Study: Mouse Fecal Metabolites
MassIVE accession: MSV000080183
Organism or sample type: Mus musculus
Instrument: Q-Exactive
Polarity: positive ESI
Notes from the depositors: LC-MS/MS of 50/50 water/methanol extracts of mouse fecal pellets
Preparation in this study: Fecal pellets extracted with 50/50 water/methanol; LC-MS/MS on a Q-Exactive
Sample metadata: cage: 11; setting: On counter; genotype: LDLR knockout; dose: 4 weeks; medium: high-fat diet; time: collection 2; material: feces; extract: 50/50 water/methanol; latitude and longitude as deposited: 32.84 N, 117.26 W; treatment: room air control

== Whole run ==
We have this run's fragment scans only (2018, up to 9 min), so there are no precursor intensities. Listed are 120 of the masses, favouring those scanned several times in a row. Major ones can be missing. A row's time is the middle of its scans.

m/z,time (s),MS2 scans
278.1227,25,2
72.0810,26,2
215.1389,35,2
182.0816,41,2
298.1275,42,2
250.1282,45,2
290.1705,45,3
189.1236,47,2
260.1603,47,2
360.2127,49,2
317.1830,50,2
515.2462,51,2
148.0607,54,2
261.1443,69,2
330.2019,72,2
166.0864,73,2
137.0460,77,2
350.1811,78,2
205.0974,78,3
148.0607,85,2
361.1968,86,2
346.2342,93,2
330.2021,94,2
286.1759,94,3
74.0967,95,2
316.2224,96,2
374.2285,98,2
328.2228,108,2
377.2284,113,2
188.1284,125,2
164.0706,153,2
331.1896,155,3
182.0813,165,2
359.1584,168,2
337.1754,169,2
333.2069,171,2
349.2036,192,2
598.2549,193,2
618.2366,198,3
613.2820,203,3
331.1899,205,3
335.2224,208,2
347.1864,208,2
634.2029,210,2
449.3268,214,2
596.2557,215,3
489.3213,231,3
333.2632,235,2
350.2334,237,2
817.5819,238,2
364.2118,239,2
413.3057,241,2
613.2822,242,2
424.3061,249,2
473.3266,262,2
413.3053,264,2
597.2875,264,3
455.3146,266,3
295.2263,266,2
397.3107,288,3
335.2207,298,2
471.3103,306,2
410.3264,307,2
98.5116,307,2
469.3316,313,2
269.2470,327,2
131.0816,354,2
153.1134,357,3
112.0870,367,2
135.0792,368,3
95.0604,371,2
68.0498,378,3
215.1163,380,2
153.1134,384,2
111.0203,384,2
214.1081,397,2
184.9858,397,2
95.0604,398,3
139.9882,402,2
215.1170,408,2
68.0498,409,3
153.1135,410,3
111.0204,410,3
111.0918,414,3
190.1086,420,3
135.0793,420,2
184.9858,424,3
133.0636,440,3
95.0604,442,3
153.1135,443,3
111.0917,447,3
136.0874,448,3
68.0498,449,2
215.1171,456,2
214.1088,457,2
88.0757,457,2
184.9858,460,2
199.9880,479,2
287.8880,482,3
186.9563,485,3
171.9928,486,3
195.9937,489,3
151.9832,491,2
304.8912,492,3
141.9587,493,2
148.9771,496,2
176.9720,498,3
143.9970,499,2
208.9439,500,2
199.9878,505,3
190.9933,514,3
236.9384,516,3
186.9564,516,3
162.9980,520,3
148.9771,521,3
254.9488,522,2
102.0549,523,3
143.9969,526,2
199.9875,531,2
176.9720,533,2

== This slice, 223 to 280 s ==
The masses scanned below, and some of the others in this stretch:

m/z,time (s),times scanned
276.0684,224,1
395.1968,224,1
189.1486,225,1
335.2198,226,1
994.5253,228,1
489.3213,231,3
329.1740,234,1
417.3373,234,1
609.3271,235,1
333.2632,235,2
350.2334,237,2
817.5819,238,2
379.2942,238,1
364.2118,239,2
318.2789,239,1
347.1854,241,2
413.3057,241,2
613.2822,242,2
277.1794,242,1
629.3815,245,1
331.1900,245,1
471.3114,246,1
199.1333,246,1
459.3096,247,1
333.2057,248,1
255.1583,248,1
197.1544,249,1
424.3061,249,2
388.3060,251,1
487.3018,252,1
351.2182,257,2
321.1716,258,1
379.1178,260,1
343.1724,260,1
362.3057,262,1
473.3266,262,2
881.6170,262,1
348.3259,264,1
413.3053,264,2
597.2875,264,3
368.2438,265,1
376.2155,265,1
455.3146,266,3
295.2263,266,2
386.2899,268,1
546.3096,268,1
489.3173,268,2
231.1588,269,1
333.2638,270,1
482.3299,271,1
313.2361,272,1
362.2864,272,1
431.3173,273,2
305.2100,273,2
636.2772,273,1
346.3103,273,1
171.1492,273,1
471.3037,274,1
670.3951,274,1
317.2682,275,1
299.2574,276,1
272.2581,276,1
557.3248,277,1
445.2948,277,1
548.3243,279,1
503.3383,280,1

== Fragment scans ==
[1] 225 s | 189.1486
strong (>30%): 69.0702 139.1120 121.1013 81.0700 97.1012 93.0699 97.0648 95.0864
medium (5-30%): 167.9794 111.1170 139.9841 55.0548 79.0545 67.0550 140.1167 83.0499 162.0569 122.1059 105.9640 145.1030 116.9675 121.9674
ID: Level 3: related to the [M+H]+ ion of 10-Methoxy-10-oxodecanoic acid, COC(=O)CCCCCCCCC(=O)O, with -CO (-27.9949 Da). Formula C10H20O3, [M+H]+. The link is tentative.
Peak formulas, by exact mass: 55.0548 = C4H7+ | 67.0550 = C5H7+ | 69.0702 = C5H9+ | 79.0545 = C6H7+ | 81.0700 = C6H9+ | 83.0499 = C5H7O+ | 93.0699 = C7H9+ | 95.0864 = C7H11+ | 97.0648 = C6H9O+ | 97.1012 = C7H13+ loss of C3H8O3 | 111.1170 = C8H15+ loss of C2H6O3 | 139.1120 = C9H15O+

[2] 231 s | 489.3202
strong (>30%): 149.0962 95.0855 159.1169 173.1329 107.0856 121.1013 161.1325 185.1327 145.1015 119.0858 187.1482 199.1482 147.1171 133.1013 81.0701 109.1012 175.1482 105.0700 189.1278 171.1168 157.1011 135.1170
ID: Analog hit: Bridgesigenin A | CC1(CO)CC2C3=CCC4C5(C)CCC(O)C(C)(C)C5CCC4(C)C3(C)C3CC2(CC1O)C(=O)O3 | [M+H]+ | delta +1.9793 | +O -CH2. That gives C29H44O6 ([M+H]+). Treat the relationship as a lead only.
Peak formulas, by exact mass: 105.0700 = C8H9+ | 107.0856 = C8H11+ | 109.1012 = C8H13+ | 119.0858 = C9H11+ | 133.1013 = C10H13+ | 135.1170 = C10H15+ | 145.1015 = C11H13+ | 147.1171 = C11H15+ | 149.0962 = C10H13O+ | 157.1011 = C12H13+ | 159.1169 = C12H15+ | 161.1325 = C12H17+ | 171.1168 = C13H15+ | 173.1329 = C13H17+ | 175.1482 = C13H19+ | 185.1327 = C14H17+ | 187.1482 = C14H19+ | 189.1278 = C13H17O+ | 199.1482 = C15H19+

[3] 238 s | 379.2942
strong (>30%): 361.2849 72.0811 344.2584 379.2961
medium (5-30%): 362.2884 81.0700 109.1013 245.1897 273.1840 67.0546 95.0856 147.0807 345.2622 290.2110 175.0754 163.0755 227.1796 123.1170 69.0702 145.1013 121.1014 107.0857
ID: Ion C22H39N2O3+, likely [M+H]+ of C22H38N2O3; structure open.
Peak formulas, by exact mass: 67.0546 = C5H7+ | 69.0702 = C5H9+ | 72.0811 = C4H10N+ | 81.0700 = C6H9+ | 95.0856 = C7H11+ | 107.0857 = C8H11+ | 109.1013 = C8H13+ | 123.1170 = C9H15+ | 145.1013 = C11H13+ | 147.0807 = C10H11O+ | 163.0755 = C10H11O2+ | 175.0754 = C11H11O2+ | 245.1897 = C17H25O+ | 290.2110 = C18H28NO2+ loss of C4H11NO | 344.2584 = C22H34NO2+ loss of H2O + NH3 | 361.2849 = C22H37N2O2+ loss of H2O | 379.2961 = precursor

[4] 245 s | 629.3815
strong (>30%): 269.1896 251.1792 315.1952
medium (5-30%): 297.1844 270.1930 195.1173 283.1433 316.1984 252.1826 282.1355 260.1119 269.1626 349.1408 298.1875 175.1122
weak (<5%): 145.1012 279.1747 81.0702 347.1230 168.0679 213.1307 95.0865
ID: Composition C40H53O6+; not identified further.
Peak formulas, by exact mass: 81.0702 = C6H9+ | 145.1012 = C11H13+ | 175.1122 = C12H15O+ | 195.1173 = C15H15+ | 251.1792 = C19H23+ | 269.1896 = C19H25O+ | 279.1747 = C20H23O+ | 297.1844 = C20H25O2+ | 315.1952 = C20H27O3+

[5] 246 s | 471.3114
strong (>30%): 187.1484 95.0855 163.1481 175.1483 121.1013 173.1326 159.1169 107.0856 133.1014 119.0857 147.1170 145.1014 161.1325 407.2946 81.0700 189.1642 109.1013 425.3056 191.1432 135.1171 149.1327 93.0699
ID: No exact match. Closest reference: Arjungenin, CC1(C)CCC2(C(=O)O)CCC3(C)C(=CCC4C5(C)CC(O)C(O)C(C)(CO)C5CCC43C)C2C1O ([M+H-H2O]+ 487.3418), shifted by -16.0313 (-CH4). That gives C29H43O5+. The scaffold is a hypothesis.
Peak formulas, by exact mass: 93.0699 = C7H9+ | 95.0855 = C7H11+ | 107.0856 = C8H11+ | 109.1013 = C8H13+ | 119.0857 = C9H11+ | 133.1014 = C10H13+ | 135.1171 = C10H15+ | 145.1014 = C11H13+ | 147.1170 = C11H15+ | 159.1169 = C12H15+ | 161.1325 = C12H17+ | 163.1481 = C12H19+ | 173.1326 = C13H17+ | 175.1483 = C13H19+ | 187.1484 = C14H19+ | 189.1642 = C14H21+ | 191.1432 = C13H19O+ | 425.3056 = C28H41O3+ loss of CH2O2

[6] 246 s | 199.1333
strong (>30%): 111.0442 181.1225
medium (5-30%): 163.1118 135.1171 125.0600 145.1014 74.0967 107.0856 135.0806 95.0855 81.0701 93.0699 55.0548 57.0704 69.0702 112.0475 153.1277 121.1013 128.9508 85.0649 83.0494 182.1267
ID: Composition C11H19O3+; not identified further.
Peak formulas, by exact mass: 55.0548 = C4H7+ | 57.0704 = C4H9+ | 69.0702 = C5H9+ | 81.0701 = C6H9+ | 83.0494 = C5H7O+ | 85.0649 = C5H9O+ | 93.0699 = C7H9+ | 95.0855 = C7H11+ | 107.0856 = C8H11+ loss of C3H8O3 | 111.0442 = C6H7O2+ loss of C5H12O | 125.0600 = C7H9O2+ loss of C4H10O | 135.0806 = C9H11O+ | 135.1171 = C10H15+ loss of CH2O2 + H2O | 145.1014 = C11H13+ loss of 3 H2O | 153.1277 = C10H17O+ loss of CH2O2 | 163.1118 = C11H15O+ loss of 2 H2O | 181.1225 = C11H17O2+ loss of H2O

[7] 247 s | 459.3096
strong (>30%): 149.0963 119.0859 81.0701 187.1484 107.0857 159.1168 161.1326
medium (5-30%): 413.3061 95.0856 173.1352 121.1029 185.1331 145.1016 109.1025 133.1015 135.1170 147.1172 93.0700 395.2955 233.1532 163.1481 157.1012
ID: Precursor ion composition C28H43O5+; no structure assigned.
Peak formulas, by exact mass: 81.0701 = C6H9+ | 93.0700 = C7H9+ | 95.0856 = C7H11+ | 107.0857 = C8H11+ | 119.0859 = C9H11+ | 133.1015 = C10H13+ | 135.1170 = C10H15+ | 145.1016 = C11H13+ | 147.1172 = C11H15+ | 149.0963 = C10H13O+ | 157.1012 = C12H13+ | 159.1168 = C12H15+ | 161.1326 = C12H17+ | 163.1481 = C12H19+ | 185.1331 = C14H17+ | 187.1484 = C14H19+ | 233.1532 = C15H21O2+ | 395.2955 = C27H39O2+ loss of CH2O2 + H2O | 413.3061 = C27H41O3+ loss of CH2O2

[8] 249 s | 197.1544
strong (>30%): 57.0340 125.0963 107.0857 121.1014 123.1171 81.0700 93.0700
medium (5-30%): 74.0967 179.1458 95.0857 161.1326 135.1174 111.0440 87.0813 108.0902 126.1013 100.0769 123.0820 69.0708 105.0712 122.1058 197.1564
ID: Composition C12H21O2+; not identified further.
Peak formulas, by exact mass: 57.0340 = C3H5O+ | 69.0708 = C5H9+ | 81.0700 = C6H9+ | 87.0813 = C5H11O+ | 93.0700 = C7H9+ | 95.0857 = C7H11+ | 107.0857 = C8H11+ loss of C4H10O2 | 111.0440 = C6H7O2+ loss of C6H14 | 123.1171 = C9H15+ loss of C3H6O2 | 125.0963 = C8H13O+ loss of C4H8O | 135.1174 = C10H15+ loss of C2H6O2 | 161.1326 = C12H17+ loss of 2 H2O

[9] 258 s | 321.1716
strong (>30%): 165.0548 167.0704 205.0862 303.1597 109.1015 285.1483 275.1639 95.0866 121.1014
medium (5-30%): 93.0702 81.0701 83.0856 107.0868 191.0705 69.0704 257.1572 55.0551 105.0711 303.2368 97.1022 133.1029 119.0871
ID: Composition C18H25O5+; not identified further.
Peak formulas, by exact mass: 55.0551 = C4H7+ | 69.0704 = C5H9+ | 81.0701 = C6H9+ | 83.0856 = C6H11+ | 93.0702 = C7H9+ | 95.0866 = C7H11+ | 97.1022 = C7H13+ | 105.0711 = C8H9+ | 107.0868 = C8H11+ | 109.1015 = C8H13+ | 165.0548 = C9H9O3+ | 167.0704 = C9H11O3+ | 191.0705 = C11H11O3+ | 205.0862 = C12H13O3+ | 275.1639 = C17H23O3+ loss of CH2O2 | 285.1483 = C18H21O3+ loss of 2 H2O | 303.1597 = C18H23O4+ loss of H2O

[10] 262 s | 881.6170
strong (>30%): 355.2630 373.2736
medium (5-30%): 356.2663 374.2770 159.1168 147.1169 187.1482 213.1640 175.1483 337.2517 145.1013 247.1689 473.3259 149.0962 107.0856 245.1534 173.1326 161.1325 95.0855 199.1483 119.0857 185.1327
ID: By mass alone: 173.1326 C13H17+, 161.1325 C12H17+, 159.1168 C12H15+, 147.1169 C11H15+, 145.1013 C11H13+, 119.0857 C9H11+, 107.0856 C8H11+, 95.0855 C7H11+. No confident formula. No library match.

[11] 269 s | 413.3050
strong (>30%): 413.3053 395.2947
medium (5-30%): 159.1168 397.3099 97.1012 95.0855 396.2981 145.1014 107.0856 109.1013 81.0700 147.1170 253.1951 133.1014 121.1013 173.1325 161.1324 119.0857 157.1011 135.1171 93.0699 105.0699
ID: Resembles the [M+H-2H2O]+ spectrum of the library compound (COC(=O)C(C)=CCCC(C)C1CCC2C3C(O)CC4CC(O)CCC4(C)C3CC(O)C12C, m/z 427.3207); the precursor differs by -CH2. That gives C27H41O3+. The formula is firmer than the structure.
Peak formulas, by exact mass: 81.0700 = C6H9+ | 93.0699 = C7H9+ | 95.0855 = C7H11+ | 105.0699 = C8H9+ | 107.0856 = C8H11+ | 119.0857 = C9H11+ | 133.1014 = C10H13+ | 135.1171 = C10H15+ | 145.1014 = C11H13+ | 147.1170 = C11H15+ | 157.1011 = C12H13+ | 159.1168 = C12H15+ | 161.1324 = C12H17+ | 173.1325 = C13H17+ | 253.1951 = C19H25+ | 395.2947 = C27H39O2+ loss of H2O | 413.3053 = precursor

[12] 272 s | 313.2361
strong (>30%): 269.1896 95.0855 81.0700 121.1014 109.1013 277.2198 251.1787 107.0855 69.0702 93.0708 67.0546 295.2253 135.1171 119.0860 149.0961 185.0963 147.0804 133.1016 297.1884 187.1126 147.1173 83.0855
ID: Composition C18H33O4+; not identified further.
Peak formulas, by exact mass: 67.0546 = C5H7+ | 69.0702 = C5H9+ | 81.0700 = C6H9+ | 83.0855 = C6H11+ | 93.0708 = C7H9+ | 95.0855 = C7H11+ | 107.0855 = C8H11+ | 109.1013 = C8H13+ | 119.0860 = C9H11+ | 133.1016 = C10H13+ | 135.1171 = C10H15+ | 147.0804 = C10H11O+ | 147.1173 = C11H15+ | 149.0961 = C10H13O+ | 295.2253 = C18H31O3+ loss of H2O

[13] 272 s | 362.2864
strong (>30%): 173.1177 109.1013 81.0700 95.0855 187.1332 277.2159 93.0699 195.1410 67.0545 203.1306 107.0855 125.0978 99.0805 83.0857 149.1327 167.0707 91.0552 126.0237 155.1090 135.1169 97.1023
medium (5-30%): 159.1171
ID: Ion C19H40NO5+, likely [M+NH4]+ of C19H36O5; structure open.
Peak formulas, by exact mass: 67.0545 = C5H7+ | 81.0700 = C6H9+ | 83.0857 = C6H11+ | 91.0552 = C7H7+ | 93.0699 = C7H9+ | 95.0855 = C7H11+ | 97.1023 = C7H13+ | 99.0805 = C6H11O+ | 107.0855 = C8H11+ | 109.1013 = C8H13+ | 135.1169 = C10H15+ | 149.1327 = C11H17+ | 159.1171 = C12H15+ | 167.0707 = C9H11O3+ | 173.1177 = C9H17O3+ | 187.1332 = C10H19O3+ | 277.2159 = C18H29O2+

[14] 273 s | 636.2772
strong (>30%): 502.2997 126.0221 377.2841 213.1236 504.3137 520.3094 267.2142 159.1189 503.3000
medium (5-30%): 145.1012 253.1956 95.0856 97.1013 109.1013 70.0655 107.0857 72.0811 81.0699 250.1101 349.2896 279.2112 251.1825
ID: By mass alone: 145.1012 C11H13+, 109.1013 C8H13+, 107.0857 C8H11+, 97.1013 C7H13+, 95.0856 C7H11+, 81.0699 C6H9+, 72.0811 C4H10N+, 70.0655 C4H8N+. Often a marker: 70.0655 (proline immonium); isomers are possible. No confident formula. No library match.

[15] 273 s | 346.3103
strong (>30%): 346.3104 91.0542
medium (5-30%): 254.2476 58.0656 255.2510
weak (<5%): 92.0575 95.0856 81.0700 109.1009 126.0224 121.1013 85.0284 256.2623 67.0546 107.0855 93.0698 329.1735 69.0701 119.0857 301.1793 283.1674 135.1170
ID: [M]+ of C23H40NO; a weak lead is CC(=O)CCCCCCCCCCCC[N+](C)(C)Cc1ccccc1 or something close to it.
Peak formulas, by exact mass: 58.0656 = C3H8N+ | 81.0700 = C6H9+ | 91.0542 = C7H7+ | 95.0856 = C7H11+ | 109.1009 = C8H13+ | 254.2476 = C16H32NO+ loss of C7H8 | 346.3104 = precursor

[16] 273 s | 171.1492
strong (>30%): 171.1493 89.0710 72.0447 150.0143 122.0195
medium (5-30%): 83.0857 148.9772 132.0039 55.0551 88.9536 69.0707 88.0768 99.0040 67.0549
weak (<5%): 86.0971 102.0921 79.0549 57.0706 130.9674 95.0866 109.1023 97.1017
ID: [M+H]+ of C9H18N2O; best candidate, uncertain: 3-Cyclohexyl-1,1-dimethylurea, CN(C)C(=O)NC1CCCCC1.
Peak formulas, by exact mass: 55.0551 = C4H7+ | 67.0549 = C5H7+ | 69.0707 = C5H9+ | 72.0447 = C3H6NO+ loss of C6H13N | 83.0857 = C6H11+ loss of C3H8N2O | 88.0768 = C4H10NO+ loss of C5H9N | 89.0710 = C3H9N2O+ loss of C6H10 | 171.1493 = precursor
Candidates for C9H18N2O [M+H]+, with the chance of each: 3-Cyclohexyl-1,1-dimethylurea, CN(C)C(=O)NC1CCCCC1: 0.62 | something else: 0.38

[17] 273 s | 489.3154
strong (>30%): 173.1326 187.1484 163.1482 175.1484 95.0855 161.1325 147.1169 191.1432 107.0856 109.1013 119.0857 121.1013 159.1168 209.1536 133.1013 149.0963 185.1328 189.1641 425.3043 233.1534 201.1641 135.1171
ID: By mass alone: 173.1326 C13H17+, 163.1482 C12H19+, 161.1325 C12H17+, 159.1168 C12H15+, 147.1169 C11H15+, 135.1171 C10H15+, 133.1013 C10H13+, 119.0857 C9H11+, 109.1013 C8H13+, 107.0856 C8H11+, 95.0855 C7H11+. Ranked ion formulas (unconfirmed): C24H45N2O8+ 0.11. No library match.

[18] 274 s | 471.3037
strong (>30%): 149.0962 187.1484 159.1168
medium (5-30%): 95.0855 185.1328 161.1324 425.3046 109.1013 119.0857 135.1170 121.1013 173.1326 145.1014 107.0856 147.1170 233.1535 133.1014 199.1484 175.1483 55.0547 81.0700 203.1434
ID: By mass alone: 173.1326 C13H17+, 161.1324 C12H17+, 159.1168 C12H15+, 147.1170 C11H15+, 145.1014 C11H13+, 135.1170 C10H15+, 133.1014 C10H13+, 119.0857 C9H11+, 109.1013 C8H13+, 107.0856 C8H11+, 95.0855 C7H11+, 81.0700 C6H9+, 55.0547 C4H7+. No confident formula. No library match.

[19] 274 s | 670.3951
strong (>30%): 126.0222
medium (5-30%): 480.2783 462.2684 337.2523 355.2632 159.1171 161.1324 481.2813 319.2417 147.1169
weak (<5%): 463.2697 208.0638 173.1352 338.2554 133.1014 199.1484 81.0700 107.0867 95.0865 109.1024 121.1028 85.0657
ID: Tentative composition C35H60NO9S+.
Peak formulas, by exact mass: 126.0222 = C2H8NO3S+ | 147.1169 = C11H15+ | 159.1171 = C12H15+ | 161.1324 = C12H17+ | 173.1352 = C10H21S+ | 208.0638 = C7H14NO4S+ | 319.2417 = C24H31+ | 337.2523 = C24H33O+ | 355.2632 = C24H35O2+ | 480.2783 = C26H42NO5S+

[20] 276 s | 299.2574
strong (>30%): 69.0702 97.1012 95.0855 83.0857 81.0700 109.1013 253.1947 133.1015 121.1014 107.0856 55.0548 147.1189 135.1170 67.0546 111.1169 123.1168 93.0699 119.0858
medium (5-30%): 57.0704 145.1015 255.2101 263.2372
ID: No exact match. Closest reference: FA 18:2 ([M+H]+ 281.2475), shifted by +18.0106 (+H2O). That gives C18H35O3+. The scaffold is a hypothesis.
Peak formulas, by exact mass: 57.0704 = C4H9+ | 67.0546 = C5H7+ | 69.0702 = C5H9+ | 81.0700 = C6H9+ | 83.0857 = C6H11+ | 93.0699 = C7H9+ | 95.0855 = C7H11+ | 97.1012 = C7H13+ | 107.0856 = C8H11+ | 109.1013 = C8H13+ | 111.1169 = C8H15+ | 119.0858 = C9H11+ | 123.1168 = C9H15+ | 133.1015 = C10H13+ | 135.1170 = C10H15+ | 263.2372 = C18H31O+ loss of 2 H2O

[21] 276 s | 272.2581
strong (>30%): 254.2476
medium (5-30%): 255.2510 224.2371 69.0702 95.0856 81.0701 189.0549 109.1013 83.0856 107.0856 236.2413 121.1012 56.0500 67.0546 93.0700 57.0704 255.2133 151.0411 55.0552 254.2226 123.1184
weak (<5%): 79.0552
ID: Tentatively the lipid SPB 16:1;O2 (C16H33NO2, [M+H]+).
Peak formulas, by exact mass: 55.0552 = C4H7+ | 56.0500 = C3H6N+ | 57.0704 = C4H9+ | 67.0546 = C5H7+ | 69.0702 = C5H9+ | 79.0552 = C6H7+ | 81.0701 = C6H9+ | 83.0856 = C6H11+ | 93.0700 = C7H9+ | 95.0856 = C7H11+ | 107.0856 = C8H11+ | 109.1013 = C8H13+ | 224.2371 = C15H30N+ loss of CH4O2 | 254.2476 = C16H32NO+ loss of H2O

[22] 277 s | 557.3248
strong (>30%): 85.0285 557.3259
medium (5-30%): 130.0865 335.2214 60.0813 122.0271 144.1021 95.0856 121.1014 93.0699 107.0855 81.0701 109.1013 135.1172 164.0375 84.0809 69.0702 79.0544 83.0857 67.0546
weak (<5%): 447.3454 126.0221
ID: By mass alone: 135.1172 C10H15+, 109.1013 C8H13+, 107.0855 C8H11+, 95.0856 C7H11+, 93.0699 C7H9+, 85.0285 C4H5O2+, 84.0809 C5H10N+, 83.0857 C6H11+, 81.0701 C6H9+, 79.0544 C6H7+, 69.0702 C5H9+, 67.0546 C5H7+, 60.0813 C3H10N+. Often a marker: 85.0285 (the acylcarnitine marker); isomers are possible. No confident formula. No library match.

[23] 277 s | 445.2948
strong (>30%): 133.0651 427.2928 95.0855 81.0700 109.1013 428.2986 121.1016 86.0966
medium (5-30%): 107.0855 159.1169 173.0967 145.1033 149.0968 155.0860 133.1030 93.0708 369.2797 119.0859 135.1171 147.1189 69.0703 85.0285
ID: By mass alone: 159.1169 C12H15+, 155.0860 C12H11+, 149.0968 C10H13O+, 135.1171 C10H15+, 119.0859 C9H11+, 109.1013 C8H13+, 107.0855 C8H11+, 95.0855 C7H11+, 93.0708 C7H9+, 86.0966 C5H12N+, 85.0285 C4H5O2+, 81.0700 C6H9+, 69.0703 C5H9+. Often a marker: 86.0966 (leucine or isoleucine immonium); isomers are possible. No confident formula. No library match.

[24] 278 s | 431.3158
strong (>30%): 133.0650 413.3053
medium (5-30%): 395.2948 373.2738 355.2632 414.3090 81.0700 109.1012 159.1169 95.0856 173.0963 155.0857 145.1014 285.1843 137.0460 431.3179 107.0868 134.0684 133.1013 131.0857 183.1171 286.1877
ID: Composition C27H43O4+; not identified further. This scan alone may not settle the call.
Peak formulas, by exact mass: 81.0700 = C6H9+ | 95.0856 = C7H11+ | 107.0868 = C8H11+ | 109.1012 = C8H13+ | 131.0857 = C10H11+ | 133.0650 = C9H9O+ | 133.1013 = C10H13+ | 145.1014 = C11H13+ | 155.0857 = C12H11+ | 159.1169 = C12H15+ | 173.0963 = C12H13O+ | 183.1171 = C14H15+ | 285.1843 = C19H25O2+ | 355.2632 = C24H35O2+ loss of C3H8O2 | 373.2738 = C24H37O3+ loss of C3H6O | 395.2948 = C27H39O2+ loss of 2 H2O | 413.3053 = C27H41O3+ loss of H2O | 431.3179 = precursor

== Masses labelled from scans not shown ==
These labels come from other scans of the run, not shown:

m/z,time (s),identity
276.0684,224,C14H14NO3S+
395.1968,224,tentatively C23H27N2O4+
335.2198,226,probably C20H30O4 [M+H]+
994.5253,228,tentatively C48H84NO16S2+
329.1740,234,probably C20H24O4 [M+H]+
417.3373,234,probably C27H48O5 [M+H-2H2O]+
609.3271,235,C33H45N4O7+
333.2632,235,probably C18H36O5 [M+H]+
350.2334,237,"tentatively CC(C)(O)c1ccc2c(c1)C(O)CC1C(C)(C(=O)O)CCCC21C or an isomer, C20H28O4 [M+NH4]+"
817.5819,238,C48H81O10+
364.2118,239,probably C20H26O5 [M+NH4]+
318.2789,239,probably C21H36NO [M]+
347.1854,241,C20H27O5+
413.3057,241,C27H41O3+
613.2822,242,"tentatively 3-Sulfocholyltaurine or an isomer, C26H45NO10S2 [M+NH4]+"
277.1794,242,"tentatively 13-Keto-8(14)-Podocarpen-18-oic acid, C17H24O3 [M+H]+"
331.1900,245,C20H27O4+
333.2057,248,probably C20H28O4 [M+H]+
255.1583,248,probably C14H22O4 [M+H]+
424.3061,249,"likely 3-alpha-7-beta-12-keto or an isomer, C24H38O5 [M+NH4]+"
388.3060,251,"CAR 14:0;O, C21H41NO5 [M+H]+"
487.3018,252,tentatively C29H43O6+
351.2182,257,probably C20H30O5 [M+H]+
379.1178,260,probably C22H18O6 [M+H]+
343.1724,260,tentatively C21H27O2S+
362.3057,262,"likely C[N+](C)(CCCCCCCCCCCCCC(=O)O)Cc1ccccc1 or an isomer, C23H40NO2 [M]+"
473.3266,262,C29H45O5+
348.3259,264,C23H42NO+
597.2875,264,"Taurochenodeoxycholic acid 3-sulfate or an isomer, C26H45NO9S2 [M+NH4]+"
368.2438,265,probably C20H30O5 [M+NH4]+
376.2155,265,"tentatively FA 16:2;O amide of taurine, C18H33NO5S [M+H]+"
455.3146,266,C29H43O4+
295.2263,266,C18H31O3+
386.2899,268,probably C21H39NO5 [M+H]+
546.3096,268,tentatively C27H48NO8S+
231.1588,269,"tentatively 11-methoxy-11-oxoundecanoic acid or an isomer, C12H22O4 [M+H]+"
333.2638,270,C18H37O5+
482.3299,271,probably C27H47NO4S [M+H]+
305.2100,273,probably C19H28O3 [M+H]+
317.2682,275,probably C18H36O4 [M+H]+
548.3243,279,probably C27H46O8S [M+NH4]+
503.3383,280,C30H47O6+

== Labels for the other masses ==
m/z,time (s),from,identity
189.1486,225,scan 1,probably C10H20O3 [M+H]+
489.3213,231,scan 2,probably C29H44O6 [M+H]+
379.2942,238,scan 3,probably C22H38N2O3 [M+H]+
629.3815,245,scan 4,C40H53O6+
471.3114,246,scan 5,C29H43O5+
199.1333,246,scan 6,C11H19O3+
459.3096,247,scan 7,C28H43O5+
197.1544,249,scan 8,C12H21O2+
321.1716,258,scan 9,C18H25O5+
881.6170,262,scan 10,unlabelled
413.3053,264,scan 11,C27H41O3+
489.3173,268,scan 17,unlabelled
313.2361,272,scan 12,C18H33O4+
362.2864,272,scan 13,probably C19H36O5 [M+NH4]+
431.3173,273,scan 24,probably C27H43O4+
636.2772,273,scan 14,unlabelled
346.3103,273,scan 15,"tentatively CC(=O)CCCCCCCCCCCC[N+](C)(C)Cc1ccccc1 or an isomer, C23H40NO [M]+, usually a lab contaminant"
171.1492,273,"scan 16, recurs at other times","tentatively 3-Cyclohexyl-1,1-dimethylurea, C9H18N2O [M+H]+ (perhaps background, or a peak's tail)"
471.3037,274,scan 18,unlabelled
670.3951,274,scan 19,tentatively C35H60NO9S+
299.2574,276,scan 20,C18H35O3+
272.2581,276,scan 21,"tentatively SPB 16:1;O2, C16H33NO2 [M+H]+"
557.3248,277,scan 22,unlabelled
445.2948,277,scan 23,unlabelled